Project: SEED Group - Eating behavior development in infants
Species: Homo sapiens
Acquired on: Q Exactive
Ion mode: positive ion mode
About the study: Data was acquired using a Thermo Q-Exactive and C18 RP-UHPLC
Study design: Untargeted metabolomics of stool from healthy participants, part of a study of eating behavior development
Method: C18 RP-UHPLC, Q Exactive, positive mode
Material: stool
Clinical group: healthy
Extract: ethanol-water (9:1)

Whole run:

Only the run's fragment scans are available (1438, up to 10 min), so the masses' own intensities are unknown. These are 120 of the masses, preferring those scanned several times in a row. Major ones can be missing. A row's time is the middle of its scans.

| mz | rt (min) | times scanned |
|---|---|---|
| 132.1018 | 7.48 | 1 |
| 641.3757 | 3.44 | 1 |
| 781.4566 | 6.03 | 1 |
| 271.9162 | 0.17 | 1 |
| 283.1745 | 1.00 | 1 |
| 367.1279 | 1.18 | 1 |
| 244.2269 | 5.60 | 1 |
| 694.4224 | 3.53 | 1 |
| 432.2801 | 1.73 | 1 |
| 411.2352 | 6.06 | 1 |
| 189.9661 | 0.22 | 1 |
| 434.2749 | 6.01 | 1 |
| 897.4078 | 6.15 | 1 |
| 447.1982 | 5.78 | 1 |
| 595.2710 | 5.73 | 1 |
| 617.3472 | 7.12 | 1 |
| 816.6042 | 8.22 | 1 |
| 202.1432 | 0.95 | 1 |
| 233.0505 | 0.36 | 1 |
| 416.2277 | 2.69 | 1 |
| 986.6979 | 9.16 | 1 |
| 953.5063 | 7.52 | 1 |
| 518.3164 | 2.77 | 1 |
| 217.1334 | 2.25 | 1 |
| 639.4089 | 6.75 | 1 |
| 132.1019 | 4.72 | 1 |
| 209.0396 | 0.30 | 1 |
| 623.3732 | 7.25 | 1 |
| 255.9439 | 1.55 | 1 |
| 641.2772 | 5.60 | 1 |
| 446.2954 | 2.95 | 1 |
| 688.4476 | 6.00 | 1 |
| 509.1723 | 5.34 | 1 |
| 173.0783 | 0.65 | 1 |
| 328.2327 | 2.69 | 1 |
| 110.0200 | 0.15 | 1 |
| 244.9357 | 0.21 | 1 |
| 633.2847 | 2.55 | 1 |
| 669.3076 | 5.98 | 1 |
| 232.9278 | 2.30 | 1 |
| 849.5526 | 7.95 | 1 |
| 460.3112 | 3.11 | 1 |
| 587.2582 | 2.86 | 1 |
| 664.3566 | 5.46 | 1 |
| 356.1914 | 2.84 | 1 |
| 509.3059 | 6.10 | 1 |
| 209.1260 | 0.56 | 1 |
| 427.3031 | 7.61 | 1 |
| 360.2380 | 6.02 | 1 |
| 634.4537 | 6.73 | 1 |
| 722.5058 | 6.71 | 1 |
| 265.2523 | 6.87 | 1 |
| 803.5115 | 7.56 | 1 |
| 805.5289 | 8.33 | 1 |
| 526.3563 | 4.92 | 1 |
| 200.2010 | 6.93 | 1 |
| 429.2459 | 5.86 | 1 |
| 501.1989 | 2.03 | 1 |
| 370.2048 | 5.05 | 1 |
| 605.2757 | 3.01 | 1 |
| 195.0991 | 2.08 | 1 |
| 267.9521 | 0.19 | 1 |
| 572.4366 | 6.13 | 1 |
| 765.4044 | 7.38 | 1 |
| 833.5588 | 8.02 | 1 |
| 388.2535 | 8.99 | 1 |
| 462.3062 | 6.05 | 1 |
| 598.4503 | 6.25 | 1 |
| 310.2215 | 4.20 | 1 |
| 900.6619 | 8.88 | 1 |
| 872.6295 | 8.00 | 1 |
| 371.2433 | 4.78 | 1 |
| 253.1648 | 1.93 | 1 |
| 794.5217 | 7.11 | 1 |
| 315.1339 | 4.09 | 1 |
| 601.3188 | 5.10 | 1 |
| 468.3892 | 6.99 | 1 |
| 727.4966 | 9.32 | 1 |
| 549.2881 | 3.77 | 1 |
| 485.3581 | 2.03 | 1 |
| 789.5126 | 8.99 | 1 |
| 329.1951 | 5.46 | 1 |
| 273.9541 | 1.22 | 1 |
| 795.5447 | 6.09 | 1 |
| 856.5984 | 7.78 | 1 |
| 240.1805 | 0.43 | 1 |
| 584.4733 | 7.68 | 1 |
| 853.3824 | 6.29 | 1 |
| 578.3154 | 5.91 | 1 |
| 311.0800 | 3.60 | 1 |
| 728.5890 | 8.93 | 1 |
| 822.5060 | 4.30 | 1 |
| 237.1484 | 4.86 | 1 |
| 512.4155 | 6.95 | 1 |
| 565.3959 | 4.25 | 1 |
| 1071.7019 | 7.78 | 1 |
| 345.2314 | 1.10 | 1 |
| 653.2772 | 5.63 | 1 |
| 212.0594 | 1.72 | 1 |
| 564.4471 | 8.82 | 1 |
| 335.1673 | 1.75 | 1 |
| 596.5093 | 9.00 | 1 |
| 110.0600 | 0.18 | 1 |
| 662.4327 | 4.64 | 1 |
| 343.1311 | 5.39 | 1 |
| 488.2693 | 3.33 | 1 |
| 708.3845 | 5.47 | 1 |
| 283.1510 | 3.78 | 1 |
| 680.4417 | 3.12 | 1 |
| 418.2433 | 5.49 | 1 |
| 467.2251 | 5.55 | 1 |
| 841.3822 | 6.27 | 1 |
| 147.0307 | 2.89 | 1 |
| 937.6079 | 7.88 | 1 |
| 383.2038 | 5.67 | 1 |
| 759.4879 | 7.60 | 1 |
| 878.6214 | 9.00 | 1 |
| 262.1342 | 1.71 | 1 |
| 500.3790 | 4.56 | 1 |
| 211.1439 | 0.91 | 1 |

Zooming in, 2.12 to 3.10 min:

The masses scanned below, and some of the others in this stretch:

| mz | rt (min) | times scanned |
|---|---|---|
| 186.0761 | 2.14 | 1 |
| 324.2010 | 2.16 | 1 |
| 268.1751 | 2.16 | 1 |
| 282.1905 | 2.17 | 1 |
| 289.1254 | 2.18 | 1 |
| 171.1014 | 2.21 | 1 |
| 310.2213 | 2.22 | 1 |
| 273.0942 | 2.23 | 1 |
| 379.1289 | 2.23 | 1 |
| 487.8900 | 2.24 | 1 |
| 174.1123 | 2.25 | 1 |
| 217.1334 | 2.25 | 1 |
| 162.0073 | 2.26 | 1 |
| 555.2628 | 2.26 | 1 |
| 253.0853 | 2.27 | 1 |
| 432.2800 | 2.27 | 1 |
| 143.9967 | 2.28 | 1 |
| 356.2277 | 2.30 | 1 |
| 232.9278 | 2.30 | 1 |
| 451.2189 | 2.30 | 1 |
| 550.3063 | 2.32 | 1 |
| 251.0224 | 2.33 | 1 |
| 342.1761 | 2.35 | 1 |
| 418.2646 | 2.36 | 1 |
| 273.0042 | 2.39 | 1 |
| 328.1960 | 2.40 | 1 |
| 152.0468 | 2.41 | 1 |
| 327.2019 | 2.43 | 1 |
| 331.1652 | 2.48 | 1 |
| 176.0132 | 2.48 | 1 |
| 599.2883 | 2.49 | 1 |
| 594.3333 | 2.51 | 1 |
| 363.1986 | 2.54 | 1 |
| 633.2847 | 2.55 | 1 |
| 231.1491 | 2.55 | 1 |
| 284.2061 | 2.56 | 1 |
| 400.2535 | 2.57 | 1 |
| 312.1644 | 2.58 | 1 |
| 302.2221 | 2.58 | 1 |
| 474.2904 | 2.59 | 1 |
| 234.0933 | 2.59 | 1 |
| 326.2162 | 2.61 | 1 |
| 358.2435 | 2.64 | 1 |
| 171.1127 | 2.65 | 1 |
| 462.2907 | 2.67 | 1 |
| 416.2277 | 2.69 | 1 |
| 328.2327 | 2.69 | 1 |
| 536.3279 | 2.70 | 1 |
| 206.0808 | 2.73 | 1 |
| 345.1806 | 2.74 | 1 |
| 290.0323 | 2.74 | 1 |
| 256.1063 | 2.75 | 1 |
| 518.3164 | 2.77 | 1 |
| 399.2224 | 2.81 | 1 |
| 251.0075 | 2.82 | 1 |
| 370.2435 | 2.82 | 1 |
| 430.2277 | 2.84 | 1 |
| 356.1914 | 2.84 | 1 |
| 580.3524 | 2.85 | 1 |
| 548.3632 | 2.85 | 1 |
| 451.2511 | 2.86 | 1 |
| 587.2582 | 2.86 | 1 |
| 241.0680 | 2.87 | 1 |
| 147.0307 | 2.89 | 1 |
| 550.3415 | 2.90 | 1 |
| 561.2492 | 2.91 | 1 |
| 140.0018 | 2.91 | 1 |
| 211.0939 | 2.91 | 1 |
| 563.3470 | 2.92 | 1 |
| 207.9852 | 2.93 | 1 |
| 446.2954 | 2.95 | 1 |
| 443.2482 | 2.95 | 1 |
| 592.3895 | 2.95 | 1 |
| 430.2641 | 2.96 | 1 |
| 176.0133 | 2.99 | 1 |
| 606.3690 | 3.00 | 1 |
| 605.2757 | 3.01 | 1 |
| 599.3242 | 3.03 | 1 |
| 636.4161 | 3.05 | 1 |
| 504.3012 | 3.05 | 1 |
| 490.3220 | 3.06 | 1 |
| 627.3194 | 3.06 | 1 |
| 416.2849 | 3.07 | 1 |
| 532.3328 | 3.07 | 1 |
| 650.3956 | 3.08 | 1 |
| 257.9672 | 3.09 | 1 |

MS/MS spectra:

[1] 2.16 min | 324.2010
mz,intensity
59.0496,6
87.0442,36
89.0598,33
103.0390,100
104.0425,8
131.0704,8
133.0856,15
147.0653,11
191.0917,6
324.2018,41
Best ion formula, uncertain: C14H30NO7+. Another ion of the same compound would help confirm this.
Assigned peaks:
- 324.2018 C14H30NO7+ precursor
- 191.0917 C8H15O5+
- 147.0653 C6H11O4+
- 131.0704 C6H11O3+
- 103.0390 C4H7O3+
- 89.0598 C4H9O2+
- 87.0442 C4H7O2+
- 59.0496 C3H7O+

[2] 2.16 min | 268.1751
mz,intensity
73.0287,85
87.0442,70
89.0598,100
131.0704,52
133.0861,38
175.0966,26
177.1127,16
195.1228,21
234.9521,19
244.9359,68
C11H26NO6+; most likely C11H22O6 as [M+NH4]+. No structure assigned. A better scan would help confirm this.
Assigned peaks:
- 195.1228 C8H19O5+ loss of C3H7NO
- 177.1127 C8H17O4+ loss of C3H9NO2
- 175.0966 C8H15O4+
- 131.0704 C6H11O3+
- 89.0598 C4H9O2+
- 87.0442 C4H7O2+
- 73.0287 C3H5O2+
Chance of each structure for C11H22O6 [M+NH4]+:
- 0.17 COCCOCCOCCOCCOCC=O
- 0.11 methyl 3-[2-[2-(2-methoxyethoxy)ethoxy]ethoxy]propanoate, COCCOCCOCCOCCC(=O)OC
- 0.72 something else

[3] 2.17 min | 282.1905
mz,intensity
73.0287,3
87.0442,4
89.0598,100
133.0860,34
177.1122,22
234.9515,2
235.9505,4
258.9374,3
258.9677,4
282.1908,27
Likely 18-Crown-6, C1COCCOCCOCCOCCOCCO1 (C12H24O6, [M+NH4]+).
Assigned peaks:
- 282.1908 C12H28NO6+ precursor
- 177.1122 C8H17O4+
- 89.0598 C4H9O2+
Chance of each structure for C12H24O6 [M+NH4]+:
- 0.78 18-Crown-6, C1COCCOCCOCCOCCOCCO1
- 0.22 something else

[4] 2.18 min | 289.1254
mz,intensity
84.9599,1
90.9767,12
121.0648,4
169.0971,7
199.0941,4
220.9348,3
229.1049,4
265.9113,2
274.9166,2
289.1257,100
Best ion formula, uncertain: C11H22NaO7+. Another ion of the same compound would help confirm this.

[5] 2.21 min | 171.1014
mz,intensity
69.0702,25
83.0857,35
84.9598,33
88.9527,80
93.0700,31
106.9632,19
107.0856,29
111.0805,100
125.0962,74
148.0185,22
C9H15O3+; most likely C9H14O3 as [M+H]+. No structure assigned.
Assigned peaks:
- 125.0962 C8H13O+ loss of CH2O2
- 111.0805 C7H11O+ loss of C2H4O2
- 107.0856 C8H11+ loss of CH2O2 + H2O
- 93.0700 C7H9+ loss of C2H6O3
- 83.0857 C6H11+ loss of C3H4O3
- 69.0702 C5H9+

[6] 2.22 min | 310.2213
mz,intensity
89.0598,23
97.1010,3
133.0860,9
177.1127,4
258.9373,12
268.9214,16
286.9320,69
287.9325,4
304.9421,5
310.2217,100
Low-mass fragments fit 89.0598 C4H9O2+. Possible markers: 89.0598 (polyethylene glycol unit). Formula: undetermined. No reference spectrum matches.

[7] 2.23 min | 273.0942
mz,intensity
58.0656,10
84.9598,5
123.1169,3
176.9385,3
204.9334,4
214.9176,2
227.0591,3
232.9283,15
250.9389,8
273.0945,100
Best ion formula, uncertain: C10H18NaO7+. Another ion of the same compound would help confirm this.

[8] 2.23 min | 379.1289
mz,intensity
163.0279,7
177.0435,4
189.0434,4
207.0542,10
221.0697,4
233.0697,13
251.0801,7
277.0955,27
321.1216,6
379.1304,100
Likely metal adduct ion.

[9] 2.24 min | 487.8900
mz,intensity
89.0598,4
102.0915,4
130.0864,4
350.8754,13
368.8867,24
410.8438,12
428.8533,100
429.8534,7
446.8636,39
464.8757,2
Likely inorganic or metal-containing ion.

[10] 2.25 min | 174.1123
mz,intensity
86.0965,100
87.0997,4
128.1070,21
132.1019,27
[M+H]+ of C8H15NO3; a weak lead is N-acetyl-l-leucine, CC(=O)NC(CC(C)C)C(=O)O or something close to it. Likely class: Carboxylic acids and derivatives.
Assigned peaks:
- 132.1019 C6H14NO2+ loss of C2H2O
- 128.1070 C7H14NO+ loss of CH2O2
- 86.0965 C5H12N+ loss of C3H4O3

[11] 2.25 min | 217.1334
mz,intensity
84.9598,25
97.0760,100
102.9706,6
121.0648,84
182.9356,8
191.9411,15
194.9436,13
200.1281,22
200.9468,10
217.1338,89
The ion is C13H17N2O+. A better scan would help confirm this.
Assigned peaks:
- 217.1338 C13H17N2O+ precursor
- 121.0648 C8H9O+ loss of C5H8N2
- 97.0760 C5H9N2+

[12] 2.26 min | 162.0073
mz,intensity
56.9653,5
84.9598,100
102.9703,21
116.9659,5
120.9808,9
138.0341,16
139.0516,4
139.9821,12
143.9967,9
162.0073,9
Likely metal adduct ion.

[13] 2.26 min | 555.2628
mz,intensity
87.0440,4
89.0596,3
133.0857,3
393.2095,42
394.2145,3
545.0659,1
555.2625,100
C22H44NaO14+; most likely C22H44O14 as [M+Na]+. No structure assigned.
Assigned peaks:
- 555.2625 C22H44NaO14+ precursor
- 393.2095 C16H34NaO9+
- 89.0596 C4H9O2+
- 87.0440 C4H7O2+
Chance of each structure for C22H44O14 [M+Na]+:
- 0.18 OCCOCCOCCOCCOCCOCCOCCOCCOC1OC(CO)C(O)C(O)C1O (in silico)
- 0.82 something else

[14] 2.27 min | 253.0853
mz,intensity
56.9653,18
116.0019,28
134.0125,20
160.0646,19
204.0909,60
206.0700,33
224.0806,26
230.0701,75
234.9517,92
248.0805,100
Probably not a sample metabolite as such: calcium adduct ion, CaC10H17N2O3+.

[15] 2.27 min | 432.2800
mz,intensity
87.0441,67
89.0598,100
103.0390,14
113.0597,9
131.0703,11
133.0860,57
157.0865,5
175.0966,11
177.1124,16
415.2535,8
Likely Nonaethylene glycol, OCCOCCOCCOCCOCCOCCOCCOCCOCCO (C18H38O10, [M+NH4]+). Likely class: Organooxygen compounds.
Assigned peaks:
- 415.2535 C18H39O10+ loss of NH3
- 177.1124 C8H17O4+ (piece *CCOCCOCCOCCO)
- 175.0966 C8H15O4+
- 157.0865 C8H13O3+
- 131.0703 C6H11O3+
- 113.0597 C6H9O2+
- 103.0390 C4H7O3+
- 89.0598 C4H9O2+ (piece *CCOCCO)
- 87.0441 C4H7O2+
Chance of each structure for C18H38O10 [M+NH4]+:
- 0.84 Nonaethylene glycol, OCCOCCOCCOCCOCCOCCOCCOCCOCCO
- 0.16 something else

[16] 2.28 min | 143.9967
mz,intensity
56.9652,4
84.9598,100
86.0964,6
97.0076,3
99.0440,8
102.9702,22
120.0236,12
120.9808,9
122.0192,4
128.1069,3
Likely inorganic or metal-containing ion.

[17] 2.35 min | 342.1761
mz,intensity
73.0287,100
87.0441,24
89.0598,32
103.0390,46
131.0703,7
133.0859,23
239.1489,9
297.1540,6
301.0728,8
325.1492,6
C13H28NO9+; most likely C13H24O9 as [M+NH4]+. No structure assigned.
Assigned peaks:
- 325.1492 C13H25O9+ loss of NH3
- 297.1540 C12H25O8+ loss of CH3NO
- 239.1489 C10H23O6+
- 131.0703 C6H11O3+
- 103.0390 C4H7O3+
- 89.0598 C4H9O2+
- 87.0441 C4H7O2+
- 73.0287 C3H5O2+
Chance of each structure for C13H24O9 [M+NH4]+:
- 0.09 O=COCCOCCOCCOCCOCCOCC(=O)O (in silico)
- 0.06 O=COC(=O)COCCOCCOCCOCCOCCO (in silico)
- 0.85 something else

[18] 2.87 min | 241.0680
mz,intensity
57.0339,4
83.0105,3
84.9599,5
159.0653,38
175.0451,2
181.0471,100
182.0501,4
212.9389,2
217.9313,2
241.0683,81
Likely triacetin, CC(=O)OCC(COC(C)=O)OC(C)=O (C9H14O6, [M+Na]+).
Assigned peaks:
- 241.0683 C9H14NaO6+ precursor
- 181.0471 C7H10NaO4+ loss of C2H4O2
- 159.0653 C7H11O4+ loss of C2H3NaO2
Chance of each structure for C9H14O6 [M+Na]+:
- 0.89 triacetin, CC(=O)OCC(COC(C)=O)OC(C)=O
- 0.11 something else

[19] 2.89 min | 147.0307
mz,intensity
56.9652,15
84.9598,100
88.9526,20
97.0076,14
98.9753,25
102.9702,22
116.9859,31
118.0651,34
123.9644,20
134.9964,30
Formula: undetermined. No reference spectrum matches.

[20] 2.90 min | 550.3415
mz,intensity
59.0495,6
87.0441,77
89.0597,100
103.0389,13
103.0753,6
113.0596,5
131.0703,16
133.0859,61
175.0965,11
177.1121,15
C23H52NO13+; most likely C23H48O13 as [M+NH4]+. No structure assigned.
Assigned peaks:
- 177.1121 C8H17O4+
- 175.0965 C8H15O4+
- 131.0703 C6H11O3+
- 113.0596 C6H9O2+
- 103.0753 C5H11O2+
- 103.0389 C4H7O3+
- 89.0597 C4H9O2+
- 87.0441 C4H7O2+
- 59.0495 C3H7O+

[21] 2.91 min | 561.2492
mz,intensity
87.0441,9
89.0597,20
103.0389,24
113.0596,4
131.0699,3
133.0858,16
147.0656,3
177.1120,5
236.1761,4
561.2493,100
Low-mass fragments fit 147.0656 C6H11O4+, 131.0699 C6H11O3+, 113.0596 C6H9O2+, 103.0389 C4H7O3+, 89.0597 C4H9O2+, 87.0441 C4H7O2+. Possible markers: 89.0597 (polyethylene glycol unit). Formula candidates: C21H41N2O15+, score 0.39. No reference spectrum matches.

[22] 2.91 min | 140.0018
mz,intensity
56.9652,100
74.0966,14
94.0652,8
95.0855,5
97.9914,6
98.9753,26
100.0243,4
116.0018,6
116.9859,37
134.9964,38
Best ion formula, uncertain: C2H6NO4S+. The call may need more than this one scan. Some main peaks are unassigned, so the spectrum may be mixed.

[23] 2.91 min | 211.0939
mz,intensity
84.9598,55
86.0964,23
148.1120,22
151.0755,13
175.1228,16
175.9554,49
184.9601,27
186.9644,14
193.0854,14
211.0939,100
Formula: undetermined. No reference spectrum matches.

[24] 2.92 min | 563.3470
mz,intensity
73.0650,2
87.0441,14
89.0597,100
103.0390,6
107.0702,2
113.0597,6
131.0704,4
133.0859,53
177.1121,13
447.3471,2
Best ion formula, uncertain: C24H52NO13+. The selected precursor is its M+1 isotope peak.

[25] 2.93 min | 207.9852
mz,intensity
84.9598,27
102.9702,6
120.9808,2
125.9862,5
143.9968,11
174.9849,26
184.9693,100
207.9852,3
Likely inorganic or metal-containing ion.

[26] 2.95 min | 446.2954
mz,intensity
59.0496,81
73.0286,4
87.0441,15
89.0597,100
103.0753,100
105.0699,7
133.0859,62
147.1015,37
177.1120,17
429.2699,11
Likely nonaethylene glycol monomethyl ether, COCCOCCOCCOCCOCCOCCOCCOCCOCCO (C19H40O10, [M+NH4]+). Likely class: Organooxygen compounds.
Assigned peaks:
- 429.2699 C19H41O10+ loss of NH3
- 177.1120 C8H17O4+
- 147.1015 C7H15O3+ (piece *CCOCCOCCOC)
- 105.0699 C8H9+
- 103.0753 C5H11O2+ (piece *CCOCCOC)
- 89.0597 C4H9O2+
- 87.0441 C4H7O2+
- 59.0496 C3H7O+
Chance of each structure for C19H40O10 [M+NH4]+:
- 0.74 nonaethylene glycol monomethyl ether, COCCOCCOCCOCCOCCOCCOCCOCCOCCO
- 0.26 something else

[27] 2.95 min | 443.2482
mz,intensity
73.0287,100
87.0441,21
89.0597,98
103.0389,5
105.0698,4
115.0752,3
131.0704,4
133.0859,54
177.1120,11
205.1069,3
C19H39O11+; most likely C19H38O11 as [M+H]+. No structure assigned.
Assigned peaks:
- 177.1120 C8H17O4+
- 131.0704 C6H11O3+
- 105.0698 C8H9+
- 103.0389 C4H7O3+
- 89.0597 C4H9O2+
- 87.0441 C4H7O2+
- 73.0287 C3H5O2+
Chance of each structure for C19H38O11 [M+H]+:
- 0.17 O=COCCOCCOCCOCCOCCOCCOCCOCCOCCO (in silico)
- 0.05 O=C(O)CCOCCOCCOCCOCCOCCOCCOCCOCCO
- 0.78 something else

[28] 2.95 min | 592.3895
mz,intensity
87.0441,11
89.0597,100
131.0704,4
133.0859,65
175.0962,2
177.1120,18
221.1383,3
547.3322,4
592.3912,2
C26H58NO13+; most likely C26H54O13 as [M+NH4]+. No structure assigned.
Assigned peaks:
- 592.3912 C26H58NO13+ precursor
- 177.1120 C8H17O4+
- 131.0704 C6H11O3+
- 89.0597 C4H9O2+
- 87.0441 C4H7O2+
Chance of each structure for C26H54O13 [M+NH4]+:
- 0.43 CCOCCOCCOCCOCCOCCOCCOCCOCCOCCOCCOCCOCCO
- 0.05 OCCOCCOCCOCCOCCOCCCCOCCOCCOCCOCCOCCOCCO
- 0.52 something else

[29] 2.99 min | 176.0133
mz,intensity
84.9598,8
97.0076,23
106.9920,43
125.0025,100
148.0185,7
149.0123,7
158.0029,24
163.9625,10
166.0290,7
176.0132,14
Probably not a sample metabolite as such: calcium adduct ion, CaC6H6N3O+.

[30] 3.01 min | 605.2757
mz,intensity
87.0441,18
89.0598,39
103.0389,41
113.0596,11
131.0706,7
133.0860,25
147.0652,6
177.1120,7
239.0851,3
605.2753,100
Low-mass fragments fit 147.0652 C6H11O4+, 131.0706 C6H11O3+, 113.0596 C6H9O2+, 103.0389 C4H7O3+, 89.0598 C4H9O2+, 87.0441 C4H7O2+. Possible markers: 89.0598 (polyethylene glycol unit). Formula candidates: C23H45N2O16+, score 0.39; C35H41O9+, score 0.19. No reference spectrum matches.

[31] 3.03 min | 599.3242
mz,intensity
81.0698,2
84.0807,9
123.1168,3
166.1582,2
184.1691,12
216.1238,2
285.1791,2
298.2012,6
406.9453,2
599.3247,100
Low-mass fragments fit 123.1168 C9H15+, 84.0807 C5H10N+, 81.0698 C6H9+. Possible markers: 84.0807 (lysine or pipecolate immonium). Formula: undetermined. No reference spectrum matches.

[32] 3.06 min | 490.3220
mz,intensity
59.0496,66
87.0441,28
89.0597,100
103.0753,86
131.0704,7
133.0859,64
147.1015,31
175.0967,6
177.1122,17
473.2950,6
Likely COCCOCCOCCOCCOCCOCCOCCOCCOCCOCCO (C21H44O11, [M+NH4]+).
Assigned peaks:
- 473.2950 C21H45O11+ loss of NH3
- 177.1122 C8H17O4+
- 175.0967 C8H15O4+
- 147.1015 C7H15O3+ (piece *CCOCCOCCOC)
- 131.0704 C6H11O3+
- 103.0753 C5H11O2+ (piece *CCOCCOC)
- 89.0597 C4H9O2+
- 87.0441 C4H7O2+
- 59.0496 C3H7O+
Chance of each structure for C21H44O11 [M+NH4]+:
- 0.74 COCCOCCOCCOCCOCCOCCOCCOCCOCCOCCO
- 0.26 something else

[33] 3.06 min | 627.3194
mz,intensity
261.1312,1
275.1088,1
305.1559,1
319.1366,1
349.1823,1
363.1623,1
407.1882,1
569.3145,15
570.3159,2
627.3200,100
Best ion formula, uncertain: C26H52NaO15+. A better scan would help confirm this.
Assigned peaks:
- 627.3200 C26H52NaO15+ precursor
- 569.3145 C24H50NaO13+ loss of C2H2O2
- 407.1882 C16H32NaO10+
- 363.1623 C14H28NaO9+
- 349.1823 C14H30NaO8+
- 319.1366 C12H24NaO8+
- 261.1312 C10H22NaO6+

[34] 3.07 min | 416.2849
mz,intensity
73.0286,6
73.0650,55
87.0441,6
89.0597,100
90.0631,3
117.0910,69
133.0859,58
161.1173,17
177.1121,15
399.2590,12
Likely 3,6,9,12,15,18,21,24-octaoxahexacosan-1-ol, CCOCCOCCOCCOCCOCCOCCOCCOCCO (C18H38O9, [M+NH4]+). Likely class: Organooxygen compounds.
Assigned peaks:
- 399.2590 C18H39O9+ loss of NH3
- 177.1121 C8H17O4+
- 161.1173 C8H17O3+ (piece *CCOCCOCCOCC)
- 117.0910 C6H13O2+ (piece *CCOCCOCC)
- 89.0597 C4H9O2+
- 87.0441 C4H7O2+
- 73.0650 C4H9O+ (piece *CCOCC)
- 73.0286 C3H5O2+
Chance of each structure for C18H38O9 [M+NH4]+:
- 0.74 3,6,9,12,15,18,21,24-octaoxahexacosan-1-ol, CCOCCOCCOCCOCCOCCOCCOCCOCCO
- 0.26 something else

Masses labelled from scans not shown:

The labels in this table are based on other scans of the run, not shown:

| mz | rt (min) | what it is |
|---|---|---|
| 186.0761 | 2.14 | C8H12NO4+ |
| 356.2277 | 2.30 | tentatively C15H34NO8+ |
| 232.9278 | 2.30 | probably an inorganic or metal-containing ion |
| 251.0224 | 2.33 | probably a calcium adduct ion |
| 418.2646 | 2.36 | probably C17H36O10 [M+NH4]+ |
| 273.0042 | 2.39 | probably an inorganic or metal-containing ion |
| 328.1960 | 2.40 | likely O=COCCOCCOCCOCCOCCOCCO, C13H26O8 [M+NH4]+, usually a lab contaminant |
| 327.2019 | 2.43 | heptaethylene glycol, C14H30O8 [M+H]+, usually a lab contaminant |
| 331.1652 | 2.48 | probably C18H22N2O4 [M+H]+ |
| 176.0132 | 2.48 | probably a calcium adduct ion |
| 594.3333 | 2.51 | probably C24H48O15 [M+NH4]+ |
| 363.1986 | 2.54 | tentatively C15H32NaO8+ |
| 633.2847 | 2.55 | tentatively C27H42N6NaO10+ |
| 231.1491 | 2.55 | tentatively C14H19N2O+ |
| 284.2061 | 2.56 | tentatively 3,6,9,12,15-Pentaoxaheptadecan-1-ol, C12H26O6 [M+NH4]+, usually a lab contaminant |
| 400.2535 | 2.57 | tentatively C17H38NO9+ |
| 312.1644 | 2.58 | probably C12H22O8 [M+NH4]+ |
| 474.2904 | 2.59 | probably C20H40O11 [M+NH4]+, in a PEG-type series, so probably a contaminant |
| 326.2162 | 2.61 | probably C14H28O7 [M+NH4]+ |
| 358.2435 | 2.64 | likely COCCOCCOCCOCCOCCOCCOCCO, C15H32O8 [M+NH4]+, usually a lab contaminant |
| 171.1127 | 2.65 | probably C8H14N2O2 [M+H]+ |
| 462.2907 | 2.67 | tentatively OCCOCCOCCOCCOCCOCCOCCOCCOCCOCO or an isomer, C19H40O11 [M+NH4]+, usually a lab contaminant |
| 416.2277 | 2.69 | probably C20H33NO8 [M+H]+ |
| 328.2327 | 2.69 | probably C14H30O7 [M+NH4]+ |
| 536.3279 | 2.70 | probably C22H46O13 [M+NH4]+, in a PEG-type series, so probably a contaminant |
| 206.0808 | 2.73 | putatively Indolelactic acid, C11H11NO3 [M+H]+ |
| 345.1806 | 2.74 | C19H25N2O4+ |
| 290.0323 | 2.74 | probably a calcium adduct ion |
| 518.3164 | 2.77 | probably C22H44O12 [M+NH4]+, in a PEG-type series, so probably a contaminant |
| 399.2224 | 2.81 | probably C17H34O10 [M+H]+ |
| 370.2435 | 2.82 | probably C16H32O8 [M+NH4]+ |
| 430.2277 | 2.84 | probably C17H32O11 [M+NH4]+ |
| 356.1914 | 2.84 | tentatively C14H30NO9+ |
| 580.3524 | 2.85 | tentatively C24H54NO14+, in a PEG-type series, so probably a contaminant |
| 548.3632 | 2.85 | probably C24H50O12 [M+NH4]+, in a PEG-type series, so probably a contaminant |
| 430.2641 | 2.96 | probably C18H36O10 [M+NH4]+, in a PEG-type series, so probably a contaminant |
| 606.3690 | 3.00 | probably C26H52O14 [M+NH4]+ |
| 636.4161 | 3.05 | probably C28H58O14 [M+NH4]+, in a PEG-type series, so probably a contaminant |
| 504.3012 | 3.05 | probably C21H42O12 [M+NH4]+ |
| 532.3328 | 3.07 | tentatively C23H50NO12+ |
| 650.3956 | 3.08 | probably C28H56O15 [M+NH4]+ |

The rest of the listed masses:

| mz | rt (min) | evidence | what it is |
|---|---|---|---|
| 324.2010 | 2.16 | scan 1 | tentatively C14H30NO7+ |
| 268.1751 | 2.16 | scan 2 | probably C11H22O6 [M+NH4]+ |
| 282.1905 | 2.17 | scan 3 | likely 18-Crown-6, C12H24O6 [M+NH4]+, usually a lab contaminant |
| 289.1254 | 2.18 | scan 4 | tentatively C11H22NaO7+ |
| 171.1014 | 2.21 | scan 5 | probably C9H14O3 [M+H]+ |
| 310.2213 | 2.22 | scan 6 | unknown |
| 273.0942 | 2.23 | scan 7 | tentatively C10H18NaO7+ |
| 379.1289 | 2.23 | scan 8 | probably a metal adduct ion |
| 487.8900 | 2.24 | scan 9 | probably an inorganic or metal-containing ion |
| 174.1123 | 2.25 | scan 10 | tentatively N-acetyl-l-leucine or an isomer, C8H15NO3 [M+H]+ |
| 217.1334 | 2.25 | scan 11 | probably C13H17N2O+ |
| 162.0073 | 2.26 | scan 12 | probably a metal adduct ion |
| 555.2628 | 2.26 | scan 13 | probably C22H44O14 [M+Na]+ |
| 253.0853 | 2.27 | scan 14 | probably a calcium adduct ion |
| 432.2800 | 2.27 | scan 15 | likely Nonaethylene glycol, C18H38O10 [M+NH4]+, usually a lab contaminant |
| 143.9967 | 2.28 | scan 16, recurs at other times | probably an inorganic or metal-containing ion (perhaps background, or a peak's tail) |
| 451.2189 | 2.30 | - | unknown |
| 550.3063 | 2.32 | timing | probably [M+NH4]+ of the molecule that gives 555.2628 (C22H44O14) |
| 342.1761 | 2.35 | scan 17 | probably C13H24O9 [M+NH4]+ |
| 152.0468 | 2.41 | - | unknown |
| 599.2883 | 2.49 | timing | probably [M+Na]+ of the molecule that gives 594.3333 (C24H48O15) |
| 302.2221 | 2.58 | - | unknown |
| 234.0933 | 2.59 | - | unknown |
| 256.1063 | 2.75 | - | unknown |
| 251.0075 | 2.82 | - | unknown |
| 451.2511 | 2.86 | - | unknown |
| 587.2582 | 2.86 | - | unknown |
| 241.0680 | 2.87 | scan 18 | likely triacetin, C9H14O6 [M+Na]+ |
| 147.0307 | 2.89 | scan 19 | unknown |
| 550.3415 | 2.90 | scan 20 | probably C23H48O13 [M+NH4]+ |
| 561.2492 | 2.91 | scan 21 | unknown |
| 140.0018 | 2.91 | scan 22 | tentatively C2H6NO4S+ (the spectrum may be mixed) |
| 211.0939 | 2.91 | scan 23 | unknown |
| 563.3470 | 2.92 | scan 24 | perhaps an isotope peak of C24H52NO13+ |
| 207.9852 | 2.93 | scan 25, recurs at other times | probably an inorganic or metal-containing ion (perhaps background, or a peak's tail) |
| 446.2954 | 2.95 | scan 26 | likely nonaethylene glycol monomethyl ether, C19H40O10 [M+NH4]+, usually a lab contaminant |
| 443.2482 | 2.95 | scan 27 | probably C19H38O11 [M+H]+ |
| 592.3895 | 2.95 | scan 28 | probably C26H54O13 [M+NH4]+, in a PEG-type series, so probably a contaminant |
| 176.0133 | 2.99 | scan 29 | probably a calcium adduct ion |
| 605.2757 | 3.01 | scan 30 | unknown |
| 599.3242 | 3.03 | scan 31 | unknown |
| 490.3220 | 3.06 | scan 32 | likely COCCOCCOCCOCCOCCOCCOCCOCCOCCOCCO, C21H44O11 [M+NH4]+, usually a lab contaminant |
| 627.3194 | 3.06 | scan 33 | tentatively C26H52NaO15+ |
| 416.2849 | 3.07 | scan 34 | likely 3,6,9,12,15,18,21,24-octaoxahexacosan-1-ol, C18H38O9 [M+NH4]+, usually a lab contaminant |
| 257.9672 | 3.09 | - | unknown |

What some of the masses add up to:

- At 2.26 min, 2 masses probably come from one molecule, C22H44O14: 555.2628 [M+Na]+ and 550.3063 [M+NH4]+.
- At 2.51 min, 2 masses probably come from one molecule, C24H48O15: 594.3333 [M+NH4]+ and 599.2883 [M+Na]+.